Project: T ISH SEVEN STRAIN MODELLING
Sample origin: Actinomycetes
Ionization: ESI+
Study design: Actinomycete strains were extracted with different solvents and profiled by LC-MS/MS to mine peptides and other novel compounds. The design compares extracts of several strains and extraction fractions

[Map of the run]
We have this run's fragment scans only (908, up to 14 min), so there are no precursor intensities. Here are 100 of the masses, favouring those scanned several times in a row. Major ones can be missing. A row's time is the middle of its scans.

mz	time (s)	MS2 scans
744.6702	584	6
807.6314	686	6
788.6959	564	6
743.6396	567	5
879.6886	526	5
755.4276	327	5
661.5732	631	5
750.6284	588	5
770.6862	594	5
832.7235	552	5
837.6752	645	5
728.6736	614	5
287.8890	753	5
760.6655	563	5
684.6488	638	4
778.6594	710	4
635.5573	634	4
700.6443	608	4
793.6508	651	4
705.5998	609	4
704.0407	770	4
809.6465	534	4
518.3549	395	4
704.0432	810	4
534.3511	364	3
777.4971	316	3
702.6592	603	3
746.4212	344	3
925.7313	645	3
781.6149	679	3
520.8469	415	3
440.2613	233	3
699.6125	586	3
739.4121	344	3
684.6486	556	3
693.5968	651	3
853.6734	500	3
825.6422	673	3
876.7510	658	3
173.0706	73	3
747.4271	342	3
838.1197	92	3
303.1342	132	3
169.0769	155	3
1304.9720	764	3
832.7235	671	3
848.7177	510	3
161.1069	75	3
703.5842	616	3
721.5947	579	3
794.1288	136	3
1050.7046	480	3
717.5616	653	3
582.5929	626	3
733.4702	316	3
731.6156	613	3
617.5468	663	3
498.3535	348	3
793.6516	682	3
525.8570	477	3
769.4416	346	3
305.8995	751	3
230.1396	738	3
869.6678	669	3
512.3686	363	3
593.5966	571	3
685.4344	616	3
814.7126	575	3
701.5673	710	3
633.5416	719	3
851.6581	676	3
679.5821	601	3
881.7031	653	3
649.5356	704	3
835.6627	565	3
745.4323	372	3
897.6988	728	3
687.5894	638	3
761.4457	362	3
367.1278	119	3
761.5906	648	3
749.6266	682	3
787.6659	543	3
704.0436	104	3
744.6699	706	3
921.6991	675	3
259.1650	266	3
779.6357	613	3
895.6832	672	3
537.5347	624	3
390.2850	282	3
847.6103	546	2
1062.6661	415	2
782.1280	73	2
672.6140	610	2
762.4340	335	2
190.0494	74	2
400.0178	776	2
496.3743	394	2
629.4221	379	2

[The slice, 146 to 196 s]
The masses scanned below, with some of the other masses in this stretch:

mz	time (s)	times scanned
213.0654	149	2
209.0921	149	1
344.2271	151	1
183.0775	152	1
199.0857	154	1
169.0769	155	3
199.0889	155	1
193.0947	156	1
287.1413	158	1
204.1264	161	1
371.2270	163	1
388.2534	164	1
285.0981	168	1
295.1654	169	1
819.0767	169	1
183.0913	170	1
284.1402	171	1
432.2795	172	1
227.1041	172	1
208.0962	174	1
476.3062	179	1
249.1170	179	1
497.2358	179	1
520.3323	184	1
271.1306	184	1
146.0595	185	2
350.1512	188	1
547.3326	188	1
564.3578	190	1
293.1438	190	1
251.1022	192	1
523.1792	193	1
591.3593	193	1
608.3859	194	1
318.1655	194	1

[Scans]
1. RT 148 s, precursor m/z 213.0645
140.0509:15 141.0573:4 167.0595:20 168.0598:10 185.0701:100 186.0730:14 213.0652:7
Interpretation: Likely formula C12H8N2O2 ([M+H]+, ion C12H9N2O2+). This scan alone may not settle the call. Confidence 0.84.
Peak formulas, by exact mass:
  167.0595 = C11H7N2+ (loss of CH2O2)
  185.0701 = C11H9N2O+ (loss of CO)
  213.0652 = C12H9N2O2+ (precursor)

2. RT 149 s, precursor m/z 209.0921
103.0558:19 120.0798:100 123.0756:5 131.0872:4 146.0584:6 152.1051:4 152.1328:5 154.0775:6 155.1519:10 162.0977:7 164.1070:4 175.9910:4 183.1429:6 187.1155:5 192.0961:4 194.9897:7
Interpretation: Likely formula C10H12N2O3 ([M+H]+, ion C10H13N2O3+). Confidence 0.81.
Peak formulas, by exact mass:
  120.0798 = C8H10N+ (loss of C2H3NO3)
  146.0584 = C9H8NO+ (loss of CH5NO2)
Possible structures for C10H12N2O3 [M+H]+ (probability):
  N-carbamoylphenylalanine, NC(=O)NC(Cc1ccccc1)C(=O)O 0.17
  not listed 0.83

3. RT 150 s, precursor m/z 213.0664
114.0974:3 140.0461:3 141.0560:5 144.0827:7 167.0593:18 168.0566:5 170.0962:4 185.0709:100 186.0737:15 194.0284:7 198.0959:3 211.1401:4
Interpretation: Likely formula C12H8N2O2 ([M+H]+, ion C12H9N2O2+). Confidence 0.90.
Peak formulas, by exact mass:
  167.0593 = C11H7N2+ (loss of CH2O2)
  185.0709 = C11H9N2O+ (loss of CO)

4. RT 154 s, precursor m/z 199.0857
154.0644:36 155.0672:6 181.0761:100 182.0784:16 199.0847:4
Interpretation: Likely formula C12H10N2O ([M+H]+, ion C12H11N2O+). Confidence 0.97.
Peak formulas, by exact mass:
  154.0644 = C11H8N+ (loss of CH3NO)
  181.0761 = C12H9N2+ (loss of H2O)
  199.0847 = C12H11N2O+ (precursor)
Possible structures for C12H10N2O [M+H]+ (probability):
  OCc1nccc2c1[nH]c1ccccc12 0.19
  9H-pyrido[3,4-b]indol-3-ylmethanol, OCc1cc2c(cn1)[nH]c1ccccc12 0.12
  not listed 0.69

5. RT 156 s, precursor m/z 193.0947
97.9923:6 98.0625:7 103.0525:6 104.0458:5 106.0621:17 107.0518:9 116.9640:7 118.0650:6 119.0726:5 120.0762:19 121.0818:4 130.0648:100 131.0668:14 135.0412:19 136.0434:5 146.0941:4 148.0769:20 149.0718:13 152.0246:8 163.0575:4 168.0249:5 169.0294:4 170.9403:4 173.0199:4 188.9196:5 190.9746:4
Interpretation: Unknown.

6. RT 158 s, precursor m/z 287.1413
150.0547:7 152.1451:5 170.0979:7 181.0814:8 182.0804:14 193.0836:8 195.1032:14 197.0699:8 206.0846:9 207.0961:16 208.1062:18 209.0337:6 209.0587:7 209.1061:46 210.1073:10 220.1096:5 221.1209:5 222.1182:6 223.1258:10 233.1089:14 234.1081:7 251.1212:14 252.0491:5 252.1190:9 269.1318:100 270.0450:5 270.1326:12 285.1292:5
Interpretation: Likely calcium adduct ion: CaC15H23N2O+. Confidence 0.71.

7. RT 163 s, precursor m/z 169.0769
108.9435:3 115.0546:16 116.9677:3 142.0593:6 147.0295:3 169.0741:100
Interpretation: Tentative composition C11H9N2+. Confidence 0.60.
Peak formulas, by exact mass:
  115.0546 = C9H7+ (loss of C2H2N2)
  169.0741 = C11H9N2+ (precursor)
Possible structures for C11H8N2 [M+H]+ (probability):
  Norharman, c1ccc2c(c1)[nH]c1cnccc12 0.43
  Carboline, c1ccc2c(c1)[nH]c1ncccc12 0.08
  not listed 0.49

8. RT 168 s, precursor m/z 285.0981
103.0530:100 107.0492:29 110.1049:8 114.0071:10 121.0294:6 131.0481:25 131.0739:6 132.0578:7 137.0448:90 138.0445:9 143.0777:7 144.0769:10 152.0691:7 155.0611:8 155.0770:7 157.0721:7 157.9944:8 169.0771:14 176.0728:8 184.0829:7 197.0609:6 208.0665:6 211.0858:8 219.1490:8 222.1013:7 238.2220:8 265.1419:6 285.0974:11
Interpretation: Likely formula C14H12N4O3 ([M+H]+, ion C14H13N4O3+). Confidence 0.81.
Peak formulas, by exact mass:
  103.0530 = C8H7+
  107.0492 = C7H7O+
  121.0294 = C7H5O2+
  131.0481 = C9H7O+
  137.0448 = C5H5N4O+
  155.0611 = C10H7N2+
  211.0858 = C13H11N2O+ (loss of CH2N2O2)
  285.0974 = C14H13N4O3+ (precursor)

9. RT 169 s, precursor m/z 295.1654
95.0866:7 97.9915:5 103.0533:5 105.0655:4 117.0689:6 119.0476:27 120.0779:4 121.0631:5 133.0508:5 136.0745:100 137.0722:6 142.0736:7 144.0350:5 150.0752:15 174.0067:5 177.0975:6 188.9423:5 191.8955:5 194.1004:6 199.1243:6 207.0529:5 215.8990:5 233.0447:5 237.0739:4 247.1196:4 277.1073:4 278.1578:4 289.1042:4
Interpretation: Likely formula C15H22N2O4 ([M+H]+, ion C15H23N2O4+). Confidence 0.94. Likely class: Carboxylic acids and derivatives.
Peak formulas, by exact mass:
  95.0866 = C7H11+
  103.0533 = C8H7+
  105.0655 = C3H9N2O2+
  117.0689 = C9H9+
  119.0476 = C8H7O+
  136.0745 = C8H10NO+
  150.0752 = C5H12NO4+

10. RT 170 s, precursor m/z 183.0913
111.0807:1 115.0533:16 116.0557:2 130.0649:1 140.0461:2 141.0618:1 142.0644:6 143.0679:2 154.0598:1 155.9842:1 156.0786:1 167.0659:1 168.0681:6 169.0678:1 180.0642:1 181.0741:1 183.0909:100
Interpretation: Composition C12H11N2+; not identified further. Confidence 1.00. Likely class: Harmala alkaloids.
Peak formulas, by exact mass:
  115.0533 = C9H7+ (loss of C3H4N2)
  130.0649 = C9H8N+ (loss of C3H3N)
  142.0644 = C10H8N+ (loss of C2H3N)
  183.0909 = C12H11N2+ (precursor)

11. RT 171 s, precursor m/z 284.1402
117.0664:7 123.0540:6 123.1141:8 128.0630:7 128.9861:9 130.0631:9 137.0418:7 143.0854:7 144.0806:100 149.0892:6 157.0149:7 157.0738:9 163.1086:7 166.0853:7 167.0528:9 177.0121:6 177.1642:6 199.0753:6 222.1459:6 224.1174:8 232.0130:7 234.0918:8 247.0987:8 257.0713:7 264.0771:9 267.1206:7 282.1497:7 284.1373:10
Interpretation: Tentative composition C16H18N3O2+. Confidence 0.69.
Peak formulas, by exact mass:
  117.0664 = C4H9N2O2+
  123.0540 = C6H7N2O+
  143.0854 = C11H11+
  144.0806 = C10H10N+
  166.0853 = C9H12NO2+
  199.0753 = C13H11O2+ (loss of C3H7N3)
  224.1174 = C14H14N3+ (loss of C2H4O2)
  284.1373 = C16H18N3O2+ (precursor)
Possible structures for C16H17N3O2 [M+H]+ (probability):
  Dazmegrel, Cc1c(Cn2ccnc2)c2ccccc2n1CCC(=O)O 0.32
  not listed 0.68

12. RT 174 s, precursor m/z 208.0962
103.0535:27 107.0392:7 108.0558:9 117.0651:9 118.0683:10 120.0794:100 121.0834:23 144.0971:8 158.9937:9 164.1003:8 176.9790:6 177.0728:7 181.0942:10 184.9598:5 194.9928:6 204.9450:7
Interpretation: Likely formula C11H13NO3 ([M+H]+, ion C11H14NO3+). This scan alone may not settle the call. Confidence 0.85.
Peak formulas, by exact mass:
  103.0535 = C8H7+
  120.0794 = C8H10N+ (loss of C3H4O3)
Possible structures for C11H13NO3 [M+H]+ (probability):
  N-acetylphenylalanine, CC(=O)NC(Cc1ccccc1)C(=O)O 0.23
  not listed 0.77

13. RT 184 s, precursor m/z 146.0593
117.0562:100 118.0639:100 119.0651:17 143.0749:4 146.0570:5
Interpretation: Composition C9H8NO+; not identified further. Confidence 1.00.
Peak formulas, by exact mass:
  118.0639 = C8H8N+ (loss of CO)

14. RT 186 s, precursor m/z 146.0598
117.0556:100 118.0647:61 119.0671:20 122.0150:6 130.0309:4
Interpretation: Mass differences fit CO to 118.0647. By mass alone: 118.0647 C8H8N+.

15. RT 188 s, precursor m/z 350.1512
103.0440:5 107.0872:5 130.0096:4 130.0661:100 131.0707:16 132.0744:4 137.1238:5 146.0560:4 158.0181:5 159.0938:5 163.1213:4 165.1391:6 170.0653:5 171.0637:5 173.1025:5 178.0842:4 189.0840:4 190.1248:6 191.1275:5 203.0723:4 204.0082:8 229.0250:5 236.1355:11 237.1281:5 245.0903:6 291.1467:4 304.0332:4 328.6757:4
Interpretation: By mass alone: 165.1391 C10H17N2+, 130.0661 C9H8N+.

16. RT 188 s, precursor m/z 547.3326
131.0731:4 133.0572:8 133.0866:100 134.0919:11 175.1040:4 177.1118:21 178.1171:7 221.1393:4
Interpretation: Likely dodecaethylene glycol, OCCOCCOCCOCCOCCOCCOCCOCCOCCOCCOCCOCCO (C24H50O13, [M+H]+). Confidence 0.83. Likely class: Organooxygen compounds.
Peak formulas, by exact mass:
  133.0866 = C6H13O3+ (*CCOCCOCCO)
  177.1118 = C8H17O4+ (*CCOCCOCCOCCO)
Possible structures for C24H50O13 [M+H]+ (probability):
  dodecaethylene glycol, OCCOCCOCCOCCOCCOCCOCCOCCOCCOCCOCCOCCO 0.83
  not listed 0.17

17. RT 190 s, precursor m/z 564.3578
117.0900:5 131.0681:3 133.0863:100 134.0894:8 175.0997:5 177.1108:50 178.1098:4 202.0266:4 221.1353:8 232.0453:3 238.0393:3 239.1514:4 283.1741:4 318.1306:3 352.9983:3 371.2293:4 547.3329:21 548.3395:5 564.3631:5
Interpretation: Comes out with scan 16, and together they fit one molecule, C24H50O13, as [M+H]+ there and [M+NH4]+ here. Likely dodecaethylene glycol, OCCOCCOCCOCCOCCOCCOCCOCCOCCOCCOCCOCCO (C24H50O13, [M+NH4]+). Confidence 0.79. Likely class: Organooxygen compounds.
Peak formulas, by exact mass:
  117.0900 = C6H13O2+
  133.0863 = C6H13O3+ (*CCOCCOCCO)
  177.1108 = C8H17O4+ (*CCOCCOCCOCCO)
  371.2293 = C16H35O9+ (*OCCOCCOCCOCCOCCOCCOCCOCCO)
  547.3329 = C24H51O13+ (loss of NH3)
  564.3631 = C24H54NO13+ (precursor)
Possible structures for C24H50O13 [M+NH4]+ (probability):
  dodecaethylene glycol, OCCOCCOCCOCCOCCOCCOCCOCCOCCOCCOCCOCCO 0.79
  not listed 0.21

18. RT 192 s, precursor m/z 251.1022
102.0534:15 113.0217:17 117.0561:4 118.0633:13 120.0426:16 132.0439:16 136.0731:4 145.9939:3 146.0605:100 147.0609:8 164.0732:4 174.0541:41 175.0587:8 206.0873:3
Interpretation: Likely 2-acetamido-4-(2-aminophenyl)-4-oxobutanoic acid, CC(=O)NC(CC(=O)c1ccccc1N)C(=O)O (C12H14N2O4, [M+H]+). Confidence 0.80.
Peak formulas, by exact mass:
  102.0534 = C4H8NO2+
  132.0439 = C8H6NO+
  146.0605 = C9H8NO+
  174.0541 = C10H8NO2+ (loss of C2H7NO2)
Possible structures for C12H14N2O4 [M+H]+ (probability):
  2-acetamido-4-(2-aminophenyl)-4-oxobutanoic acid, CC(=O)NC(CC(=O)c1ccccc1N)C(=O)O 0.80
  not listed 0.20

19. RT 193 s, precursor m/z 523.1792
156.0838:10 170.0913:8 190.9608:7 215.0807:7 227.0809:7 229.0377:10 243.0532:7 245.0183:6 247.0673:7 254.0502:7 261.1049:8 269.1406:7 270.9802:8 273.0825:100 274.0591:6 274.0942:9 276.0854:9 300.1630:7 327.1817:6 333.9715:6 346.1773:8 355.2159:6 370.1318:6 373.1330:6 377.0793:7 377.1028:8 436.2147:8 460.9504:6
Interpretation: Comes out with scan 18, and the two masses fit one molecule, C12H14N2O4, as [M+H]+ there and [2M+Na]+ here. Likely 2-acetamido-4-(2-aminophenyl)-4-oxobutanoic acid, CC(=O)NC(CC(=O)c1ccccc1N)C(=O)O (C12H14N2O4, [2M+Na]+). This ion alone may not settle the call. Confidence 0.78.
Peak formulas, by exact mass:
  170.0913 = C7H12N3O2+
  215.0807 = C12H11N2O2+
  274.0942 = C15H13N3NaO+

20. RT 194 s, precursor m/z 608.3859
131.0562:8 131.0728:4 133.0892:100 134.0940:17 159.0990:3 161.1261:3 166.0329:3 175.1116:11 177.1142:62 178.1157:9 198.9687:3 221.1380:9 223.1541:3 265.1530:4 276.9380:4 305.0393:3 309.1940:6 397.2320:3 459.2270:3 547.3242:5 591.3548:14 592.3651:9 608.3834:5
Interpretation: Composition C26H58NO14+; not identified further. Confidence 1.00.
Peak formulas, by exact mass:
  175.1116 = C12H15O+
  221.1380 = C10H21O5+
  591.3548 = C26H55O14+ (loss of NH3)
  608.3834 = C26H58NO14+ (precursor)

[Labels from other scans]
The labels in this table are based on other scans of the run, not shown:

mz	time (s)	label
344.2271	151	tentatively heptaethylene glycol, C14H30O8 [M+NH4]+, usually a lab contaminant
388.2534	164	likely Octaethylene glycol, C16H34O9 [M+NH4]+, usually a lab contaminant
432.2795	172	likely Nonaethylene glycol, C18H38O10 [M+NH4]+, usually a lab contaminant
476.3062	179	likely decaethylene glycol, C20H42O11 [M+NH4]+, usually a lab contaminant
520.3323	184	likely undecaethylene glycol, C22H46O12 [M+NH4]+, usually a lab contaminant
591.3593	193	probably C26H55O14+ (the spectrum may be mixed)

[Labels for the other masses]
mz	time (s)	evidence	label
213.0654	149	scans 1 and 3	probably C12H8N2O2 [M+H]+
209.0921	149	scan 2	probably C10H12N2O3 [M+H]+
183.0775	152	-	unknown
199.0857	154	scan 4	probably C12H10N2O [M+H]+
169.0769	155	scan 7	tentatively C11H9N2+
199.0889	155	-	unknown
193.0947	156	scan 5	unknown
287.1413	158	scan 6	probably a calcium adduct ion
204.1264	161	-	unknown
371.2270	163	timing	probably [M+H]+ of the molecule that gives 388.2534 (likely Octaethylene glycol), usually a lab contaminant
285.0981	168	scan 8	probably C14H12N4O3 [M+H]+
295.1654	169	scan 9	probably C15H22N2O4 [M+H]+
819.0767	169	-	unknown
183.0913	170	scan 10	C12H11N2+
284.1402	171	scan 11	tentatively C16H18N3O2+
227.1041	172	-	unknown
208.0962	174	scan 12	probably C11H13NO3 [M+H]+
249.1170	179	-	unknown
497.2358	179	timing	probably [M+K]+ of the molecule that gives 476.3062 (likely decaethylene glycol), usually a lab contaminant
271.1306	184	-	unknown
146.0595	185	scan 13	C9H8NO+
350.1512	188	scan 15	unknown
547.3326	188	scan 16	likely dodecaethylene glycol, C24H50O13 [M+H]+, usually a lab contaminant
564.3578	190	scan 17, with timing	probably [M+NH4]+ of the molecule that gives 547.3326 (likely dodecaethylene glycol), usually a lab contaminant
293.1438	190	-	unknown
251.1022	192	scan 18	likely 2-acetamido-4-(2-aminophenyl)-4-oxobutanoic acid, C12H14N2O4 [M+H]+
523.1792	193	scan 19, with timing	probably [2M+Na]+ of the molecule that gives 251.1022 (C12H14N2O4)
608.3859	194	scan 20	C26H58NO14+, in a PEG-type series, so probably a contaminant
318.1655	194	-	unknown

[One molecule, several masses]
- At 164 s, 2 masses probably come from one molecule, likely Octaethylene glycol (C16H34O9), usually a lab contaminant: 388.2534 [M+NH4]+ and 371.2270 [M+H]+.
- At 179 s, 2 masses probably come from one molecule, likely decaethylene glycol (C20H42O11), usually a lab contaminant: 476.3062 [M+NH4]+ and 497.2358 [M+K]+.
- At 188 s, 2 masses probably come from one molecule, likely dodecaethylene glycol (C24H50O13), usually a lab contaminant: 547.3326 [M+H]+ and 564.3578 [M+NH4]+.
- At 192 s, 2 masses probably come from one molecule, likely 2-acetamido-4-(2-aminophenyl)-4-oxobutanoic acid (C12H14N2O4): 251.1022 [M+H]+ and 523.1792 [2M+Na]+.